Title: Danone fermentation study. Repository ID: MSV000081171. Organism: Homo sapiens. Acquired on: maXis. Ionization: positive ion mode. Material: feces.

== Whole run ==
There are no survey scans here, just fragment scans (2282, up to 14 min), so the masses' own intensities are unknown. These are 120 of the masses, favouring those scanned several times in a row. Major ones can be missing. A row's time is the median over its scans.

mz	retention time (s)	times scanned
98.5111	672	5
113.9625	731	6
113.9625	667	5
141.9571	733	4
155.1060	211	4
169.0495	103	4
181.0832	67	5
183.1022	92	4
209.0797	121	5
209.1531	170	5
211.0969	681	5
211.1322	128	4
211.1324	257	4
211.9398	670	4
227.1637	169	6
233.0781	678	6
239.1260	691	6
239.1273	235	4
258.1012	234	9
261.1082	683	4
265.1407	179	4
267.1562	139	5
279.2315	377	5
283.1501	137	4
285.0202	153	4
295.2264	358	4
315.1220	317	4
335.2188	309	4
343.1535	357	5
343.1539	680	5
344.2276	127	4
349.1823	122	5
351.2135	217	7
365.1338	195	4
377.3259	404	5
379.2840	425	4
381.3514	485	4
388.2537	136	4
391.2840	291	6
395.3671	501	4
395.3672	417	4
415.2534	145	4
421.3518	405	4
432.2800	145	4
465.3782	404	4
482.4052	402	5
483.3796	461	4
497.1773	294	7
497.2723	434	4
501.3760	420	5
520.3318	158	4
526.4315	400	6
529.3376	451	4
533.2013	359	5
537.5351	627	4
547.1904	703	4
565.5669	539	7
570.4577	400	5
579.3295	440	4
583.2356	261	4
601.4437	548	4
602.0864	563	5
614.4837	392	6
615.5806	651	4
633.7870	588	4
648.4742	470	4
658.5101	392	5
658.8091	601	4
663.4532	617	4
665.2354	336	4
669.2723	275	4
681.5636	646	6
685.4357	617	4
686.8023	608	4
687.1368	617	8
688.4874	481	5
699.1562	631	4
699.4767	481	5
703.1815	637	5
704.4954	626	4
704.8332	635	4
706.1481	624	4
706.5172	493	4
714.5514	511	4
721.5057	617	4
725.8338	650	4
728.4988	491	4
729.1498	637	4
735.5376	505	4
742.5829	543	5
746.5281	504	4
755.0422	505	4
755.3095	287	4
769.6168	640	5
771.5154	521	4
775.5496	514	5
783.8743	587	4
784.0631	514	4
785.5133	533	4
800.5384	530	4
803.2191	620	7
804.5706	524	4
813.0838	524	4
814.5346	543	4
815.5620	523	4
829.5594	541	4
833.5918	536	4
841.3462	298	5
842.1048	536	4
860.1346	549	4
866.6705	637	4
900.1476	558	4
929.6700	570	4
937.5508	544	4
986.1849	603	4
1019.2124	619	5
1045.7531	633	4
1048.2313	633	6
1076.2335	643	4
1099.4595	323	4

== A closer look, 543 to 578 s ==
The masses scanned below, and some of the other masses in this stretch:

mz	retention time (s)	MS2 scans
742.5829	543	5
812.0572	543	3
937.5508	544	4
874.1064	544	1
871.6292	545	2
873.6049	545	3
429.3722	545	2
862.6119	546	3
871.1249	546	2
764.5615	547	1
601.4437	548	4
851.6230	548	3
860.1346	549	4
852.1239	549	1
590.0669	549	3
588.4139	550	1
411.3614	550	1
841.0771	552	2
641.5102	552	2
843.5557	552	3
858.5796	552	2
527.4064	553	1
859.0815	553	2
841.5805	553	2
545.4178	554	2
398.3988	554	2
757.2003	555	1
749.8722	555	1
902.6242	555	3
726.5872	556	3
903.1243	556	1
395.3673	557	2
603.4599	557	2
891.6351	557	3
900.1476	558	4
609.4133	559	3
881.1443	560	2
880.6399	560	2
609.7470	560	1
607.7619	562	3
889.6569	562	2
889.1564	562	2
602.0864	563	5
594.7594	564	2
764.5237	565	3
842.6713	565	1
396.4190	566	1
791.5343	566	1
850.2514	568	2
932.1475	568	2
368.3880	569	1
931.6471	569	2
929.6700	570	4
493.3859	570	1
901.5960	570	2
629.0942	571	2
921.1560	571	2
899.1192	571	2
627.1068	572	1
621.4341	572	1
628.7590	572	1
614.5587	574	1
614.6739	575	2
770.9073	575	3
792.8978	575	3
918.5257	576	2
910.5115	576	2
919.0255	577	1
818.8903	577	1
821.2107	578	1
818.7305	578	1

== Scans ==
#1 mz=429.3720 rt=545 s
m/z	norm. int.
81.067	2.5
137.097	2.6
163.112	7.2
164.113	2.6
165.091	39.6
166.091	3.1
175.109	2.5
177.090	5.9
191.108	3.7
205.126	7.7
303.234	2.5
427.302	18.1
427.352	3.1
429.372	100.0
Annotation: The ion is C29H49O2+. This scan alone may not settle the call. (p = 0.95).
Peak assignments: 429.372: C29H49O2+ precursor | 177.090: C11H13O2+ | 165.091: C10H13O2+ | 163.112: C11H15O+

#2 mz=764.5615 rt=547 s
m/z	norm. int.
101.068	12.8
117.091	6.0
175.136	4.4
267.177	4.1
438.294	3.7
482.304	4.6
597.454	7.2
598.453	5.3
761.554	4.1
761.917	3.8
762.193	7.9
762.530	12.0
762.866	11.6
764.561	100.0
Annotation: The ion is C42H79NNaO9+. Another ion of the same compound would help confirm this.

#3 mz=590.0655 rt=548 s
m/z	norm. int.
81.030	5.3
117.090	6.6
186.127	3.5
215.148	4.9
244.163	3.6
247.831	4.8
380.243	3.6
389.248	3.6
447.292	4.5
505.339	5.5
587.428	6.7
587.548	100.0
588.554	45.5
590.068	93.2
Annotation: Likely inorganic or metal-containing ion. (p = 0.80)

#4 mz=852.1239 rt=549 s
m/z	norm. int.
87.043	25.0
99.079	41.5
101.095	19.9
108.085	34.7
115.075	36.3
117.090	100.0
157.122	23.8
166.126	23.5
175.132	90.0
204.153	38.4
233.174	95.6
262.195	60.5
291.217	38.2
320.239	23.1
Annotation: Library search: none. No formula scored well. Fragments with one fitting formula: 115.075 C6H11O2+, 87.043 C4H7O2+.

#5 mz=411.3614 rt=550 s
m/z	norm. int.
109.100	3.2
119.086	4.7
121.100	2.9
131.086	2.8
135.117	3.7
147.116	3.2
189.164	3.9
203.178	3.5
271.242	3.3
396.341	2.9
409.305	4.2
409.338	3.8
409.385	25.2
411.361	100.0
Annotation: Tentative composition C29H47O+.

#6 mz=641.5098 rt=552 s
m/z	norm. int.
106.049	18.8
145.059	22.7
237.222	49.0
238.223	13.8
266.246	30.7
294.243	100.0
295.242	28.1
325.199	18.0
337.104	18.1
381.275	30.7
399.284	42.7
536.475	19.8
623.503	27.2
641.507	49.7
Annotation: Likely formula C36H68N2O7 ([M+H]+, ion C36H69N2O7+). (p = 0.94). Likely class: Carboxylic acids and derivatives.
Peak assignments: 641.507: C36H69N2O7+ precursor | 399.284: C21H39N2O5+ | 381.275: C21H37N2O4+ | 325.199: C18H29O5+ | 295.242: C22H31+ | 294.243: C18H32NO2+ | 266.246: C17H32NO+ | 145.059: C5H9N2O3+ | 106.049: C3H8NO3+
Candidates for C36H68N2O7 [M+H]+, with the chance of each: Topostin D (D640), CCCCCCCCCCCCCC(CC(=O)NCC(=O)NC(CO)C(=O)O)OC(=O)CCCCCCCCCCCC(C)C: 0.14 | CC(C)CCCCCCCCCCCC(=O)OC(CCCCCCCCCCC(C)C)CC(=O)NCC(=O)NC(CO)C(=O)O: 0.14 | NAGlySer 15:0/16:0, CCCCCCCCCCCCCCC(=O)OC(CCCCCCCC)CCCCCCC(=O)NCC(=O)NC(CO)C(=O)O: 0.04 | not listed: 0.68

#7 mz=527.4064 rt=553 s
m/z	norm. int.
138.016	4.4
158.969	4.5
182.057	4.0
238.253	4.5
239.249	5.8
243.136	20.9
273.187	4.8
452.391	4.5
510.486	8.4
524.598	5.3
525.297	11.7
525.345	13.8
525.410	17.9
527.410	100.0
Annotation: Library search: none. No formula scored well.

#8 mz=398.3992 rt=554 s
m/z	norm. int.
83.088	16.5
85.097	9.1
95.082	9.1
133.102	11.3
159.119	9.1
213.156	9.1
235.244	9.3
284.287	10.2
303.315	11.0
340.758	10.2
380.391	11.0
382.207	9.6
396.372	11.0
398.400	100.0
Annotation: Tentative composition C25H52NO2+.

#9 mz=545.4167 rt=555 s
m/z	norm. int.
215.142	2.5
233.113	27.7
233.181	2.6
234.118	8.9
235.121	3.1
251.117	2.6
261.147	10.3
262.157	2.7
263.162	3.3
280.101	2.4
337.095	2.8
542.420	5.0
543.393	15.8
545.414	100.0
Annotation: Tentative composition C34H57O5+. This scan alone may not settle the call.

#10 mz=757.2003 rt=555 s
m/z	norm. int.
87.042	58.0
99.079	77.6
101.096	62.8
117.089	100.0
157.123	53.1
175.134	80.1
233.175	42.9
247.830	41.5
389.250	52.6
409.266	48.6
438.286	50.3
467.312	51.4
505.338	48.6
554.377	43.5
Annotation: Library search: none. No formula scored well. Fragments with one fitting formula: 157.123 C9H17O2+, 101.096 C6H13O+.

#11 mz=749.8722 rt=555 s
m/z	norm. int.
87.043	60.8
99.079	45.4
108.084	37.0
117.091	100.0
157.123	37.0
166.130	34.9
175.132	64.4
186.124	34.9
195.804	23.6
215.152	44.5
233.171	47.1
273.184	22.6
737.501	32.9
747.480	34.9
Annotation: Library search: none. No formula scored well. Fragments with one fitting formula: 117.091 C6H13O2+, 87.043 C4H7O2+.

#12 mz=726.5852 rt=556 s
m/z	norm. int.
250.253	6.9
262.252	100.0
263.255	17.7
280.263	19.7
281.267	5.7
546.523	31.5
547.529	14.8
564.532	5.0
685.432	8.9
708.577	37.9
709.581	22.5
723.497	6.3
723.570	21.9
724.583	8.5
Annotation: A weak lead: HexCer 36:2;O2, C42H79NO8, [M+H]+. (p = 0.63).
Peak assignments: 709.581: C42H79NO7+• | 708.577: C42H78NO7+ (loss of H2O) | 564.532: C36H70NO3+ | 546.523: C36H68NO2+ | 280.263: C18H34NO+ | 262.252: C18H32N+ | 250.253: C17H32N+

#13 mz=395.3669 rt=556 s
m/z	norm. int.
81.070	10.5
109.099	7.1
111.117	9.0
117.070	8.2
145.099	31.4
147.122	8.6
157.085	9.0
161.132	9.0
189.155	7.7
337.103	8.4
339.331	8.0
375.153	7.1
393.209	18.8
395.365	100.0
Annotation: The ion is C29H47+. This scan alone may not settle the call.

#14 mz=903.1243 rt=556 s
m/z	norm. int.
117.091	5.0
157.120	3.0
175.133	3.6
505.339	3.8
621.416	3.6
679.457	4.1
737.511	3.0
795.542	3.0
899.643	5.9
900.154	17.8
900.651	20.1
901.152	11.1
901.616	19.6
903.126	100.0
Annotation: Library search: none. No formula scored well. Fragments with one fitting formula: 117.091 C6H13O2+.

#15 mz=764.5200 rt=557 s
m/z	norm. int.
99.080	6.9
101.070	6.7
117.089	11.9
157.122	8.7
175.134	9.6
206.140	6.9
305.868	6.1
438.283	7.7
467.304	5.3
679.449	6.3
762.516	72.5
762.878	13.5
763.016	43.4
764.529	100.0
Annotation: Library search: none. No formula scored well. Fragments with one fitting formula: 157.122 C9H17O2+, 99.080 C6H11O+.

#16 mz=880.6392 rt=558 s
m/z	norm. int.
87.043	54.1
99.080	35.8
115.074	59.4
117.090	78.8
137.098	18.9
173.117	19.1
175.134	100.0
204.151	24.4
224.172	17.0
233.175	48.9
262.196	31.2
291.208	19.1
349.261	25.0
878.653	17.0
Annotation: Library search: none. No formula scored well. Fragments with one fitting formula: 173.117 C9H17O3+, 99.080 C6H11O+, 87.043 C4H7O2+.

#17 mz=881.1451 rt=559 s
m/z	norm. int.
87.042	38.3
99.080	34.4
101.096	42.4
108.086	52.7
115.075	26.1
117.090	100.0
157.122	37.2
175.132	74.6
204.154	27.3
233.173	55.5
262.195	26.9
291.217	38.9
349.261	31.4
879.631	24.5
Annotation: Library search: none. No formula scored well.

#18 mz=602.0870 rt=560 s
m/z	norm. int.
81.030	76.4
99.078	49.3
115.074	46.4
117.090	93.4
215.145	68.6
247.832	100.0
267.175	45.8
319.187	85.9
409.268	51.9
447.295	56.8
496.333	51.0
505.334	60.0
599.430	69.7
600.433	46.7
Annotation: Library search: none. No formula scored well.

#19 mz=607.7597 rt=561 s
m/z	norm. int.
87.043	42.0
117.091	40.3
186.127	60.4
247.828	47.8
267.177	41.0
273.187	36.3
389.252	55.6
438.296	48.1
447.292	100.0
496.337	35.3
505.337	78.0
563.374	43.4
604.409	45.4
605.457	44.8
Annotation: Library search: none. No formula scored well. Fragments with one fitting formula: 117.091 C6H13O2+, 87.043 C4H7O2+.

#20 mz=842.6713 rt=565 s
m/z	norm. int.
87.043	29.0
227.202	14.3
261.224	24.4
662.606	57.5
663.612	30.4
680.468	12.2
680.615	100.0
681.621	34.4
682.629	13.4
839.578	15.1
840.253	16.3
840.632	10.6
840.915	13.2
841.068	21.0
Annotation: Likely formula C48H91NO10 ([M+H]+, ion C48H92NO10+). (p = 0.75). Likely class: Sphingolipids.
Peak assignments: 682.629: C42H84NO5+ | 680.615: C42H82NO5+ | 662.606: C42H80NO4+ | 87.043: C4H7O2+

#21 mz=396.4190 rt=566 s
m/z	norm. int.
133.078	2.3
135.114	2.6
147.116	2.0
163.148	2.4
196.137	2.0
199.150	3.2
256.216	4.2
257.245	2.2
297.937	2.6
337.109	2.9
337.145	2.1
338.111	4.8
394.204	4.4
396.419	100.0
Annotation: Tentative composition C26H54NO+. This scan alone may not settle the call.

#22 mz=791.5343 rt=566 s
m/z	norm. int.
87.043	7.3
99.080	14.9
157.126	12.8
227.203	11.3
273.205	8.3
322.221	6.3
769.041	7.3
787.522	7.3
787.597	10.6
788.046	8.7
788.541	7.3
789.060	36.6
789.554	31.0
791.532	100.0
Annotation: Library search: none. No formula scored well. Fragments with one fitting formula: 99.080 C6H11O+, 87.043 C4H7O2+.

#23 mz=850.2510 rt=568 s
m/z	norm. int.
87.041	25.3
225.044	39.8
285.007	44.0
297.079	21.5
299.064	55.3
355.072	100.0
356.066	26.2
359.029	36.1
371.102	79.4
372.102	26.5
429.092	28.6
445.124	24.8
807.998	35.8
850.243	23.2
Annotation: Likely siloxane background ion. This scan alone may not settle the call. (p = 0.93)

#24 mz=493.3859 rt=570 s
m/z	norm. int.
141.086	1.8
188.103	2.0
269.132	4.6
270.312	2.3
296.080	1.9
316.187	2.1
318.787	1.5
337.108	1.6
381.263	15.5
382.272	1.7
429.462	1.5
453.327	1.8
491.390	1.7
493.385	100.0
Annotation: Tentative composition C28H54NaO5+. This scan alone may not settle the call.

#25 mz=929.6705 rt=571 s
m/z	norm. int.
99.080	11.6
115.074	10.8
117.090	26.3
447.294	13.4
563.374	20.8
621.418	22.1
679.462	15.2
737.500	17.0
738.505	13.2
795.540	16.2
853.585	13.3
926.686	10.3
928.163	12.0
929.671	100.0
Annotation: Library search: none. No formula scored well. Fragments with one fitting formula: 99.080 C6H11O+.

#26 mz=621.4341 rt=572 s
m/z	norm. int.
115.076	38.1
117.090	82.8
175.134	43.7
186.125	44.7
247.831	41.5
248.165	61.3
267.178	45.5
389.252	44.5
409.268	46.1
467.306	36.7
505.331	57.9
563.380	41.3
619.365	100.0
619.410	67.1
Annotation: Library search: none. No formula scored well. Fragments with one fitting formula: 115.076 C6H11O2+.

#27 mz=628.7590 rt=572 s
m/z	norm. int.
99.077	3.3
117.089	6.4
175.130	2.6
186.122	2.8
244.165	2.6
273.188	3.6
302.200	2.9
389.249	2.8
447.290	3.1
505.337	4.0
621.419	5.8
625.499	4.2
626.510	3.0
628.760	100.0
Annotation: Likely inorganic or metal-containing ion. This scan alone may not settle the call. (p = 0.73)

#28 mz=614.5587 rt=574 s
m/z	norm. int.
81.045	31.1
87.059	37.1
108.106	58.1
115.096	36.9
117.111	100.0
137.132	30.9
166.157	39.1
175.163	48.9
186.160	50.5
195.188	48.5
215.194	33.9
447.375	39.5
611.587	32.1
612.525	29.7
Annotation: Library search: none. No formula scored well. Fragments with one fitting formula: 137.132 C10H17+, 81.045 C4H5N2+.

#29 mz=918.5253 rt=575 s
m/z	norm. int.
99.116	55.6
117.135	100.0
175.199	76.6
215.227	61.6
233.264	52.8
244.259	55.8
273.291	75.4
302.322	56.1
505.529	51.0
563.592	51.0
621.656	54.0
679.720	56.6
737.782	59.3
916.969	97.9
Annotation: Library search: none. No formula scored well. Fragments with one fitting formula: 99.116 C7H15+.

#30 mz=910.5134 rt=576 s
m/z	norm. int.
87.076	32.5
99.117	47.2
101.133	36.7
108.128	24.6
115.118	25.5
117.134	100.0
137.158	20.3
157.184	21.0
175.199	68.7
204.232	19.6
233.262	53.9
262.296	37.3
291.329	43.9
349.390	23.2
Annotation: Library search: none. No formula scored well. Fragments with one fitting formula: 101.133 C7H17+, 99.117 C7H15+.

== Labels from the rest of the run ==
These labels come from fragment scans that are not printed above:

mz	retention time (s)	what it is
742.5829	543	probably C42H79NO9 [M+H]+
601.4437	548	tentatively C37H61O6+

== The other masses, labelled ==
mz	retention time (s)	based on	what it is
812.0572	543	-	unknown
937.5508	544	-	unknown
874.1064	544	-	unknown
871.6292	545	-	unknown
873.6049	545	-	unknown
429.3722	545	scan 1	probably C29H49O2+
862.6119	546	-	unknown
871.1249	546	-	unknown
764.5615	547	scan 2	probably C42H79NNaO9+
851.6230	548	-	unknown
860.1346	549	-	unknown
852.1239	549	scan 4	unknown
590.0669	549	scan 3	probably an inorganic or metal-containing ion
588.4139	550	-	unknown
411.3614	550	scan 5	tentatively C29H47O+
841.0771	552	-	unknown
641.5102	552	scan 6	probably C36H68N2O7 [M+H]+
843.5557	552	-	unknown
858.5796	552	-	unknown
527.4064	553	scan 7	unknown
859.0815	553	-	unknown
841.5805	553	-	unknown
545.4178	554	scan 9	tentatively C34H57O5+
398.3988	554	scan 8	tentatively C25H52NO2+
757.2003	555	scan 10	unknown
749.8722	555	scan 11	unknown
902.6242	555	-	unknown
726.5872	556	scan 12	tentatively HexCer 36:2;O2, C42H79NO8 [M+H]+
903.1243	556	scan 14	unknown
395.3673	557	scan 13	probably C29H47+
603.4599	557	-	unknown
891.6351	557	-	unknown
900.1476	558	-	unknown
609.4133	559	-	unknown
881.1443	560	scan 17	unknown
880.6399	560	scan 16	unknown
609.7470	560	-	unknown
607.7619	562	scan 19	unknown
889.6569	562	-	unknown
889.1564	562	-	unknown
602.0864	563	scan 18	unknown
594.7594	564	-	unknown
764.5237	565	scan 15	unknown
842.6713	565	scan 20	probably C48H91NO10 [M+H]+
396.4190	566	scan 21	tentatively C26H54NO+
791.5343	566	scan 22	unknown
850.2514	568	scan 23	probably a siloxane background ion
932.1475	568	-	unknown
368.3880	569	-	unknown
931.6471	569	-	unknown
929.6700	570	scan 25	unknown
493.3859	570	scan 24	tentatively C28H54NaO5+
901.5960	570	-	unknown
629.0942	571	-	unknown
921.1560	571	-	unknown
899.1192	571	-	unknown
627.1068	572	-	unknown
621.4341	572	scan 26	unknown
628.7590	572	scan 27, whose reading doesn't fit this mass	unknown
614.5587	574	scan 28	unknown
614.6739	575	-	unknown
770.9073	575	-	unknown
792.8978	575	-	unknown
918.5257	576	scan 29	unknown
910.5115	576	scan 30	unknown
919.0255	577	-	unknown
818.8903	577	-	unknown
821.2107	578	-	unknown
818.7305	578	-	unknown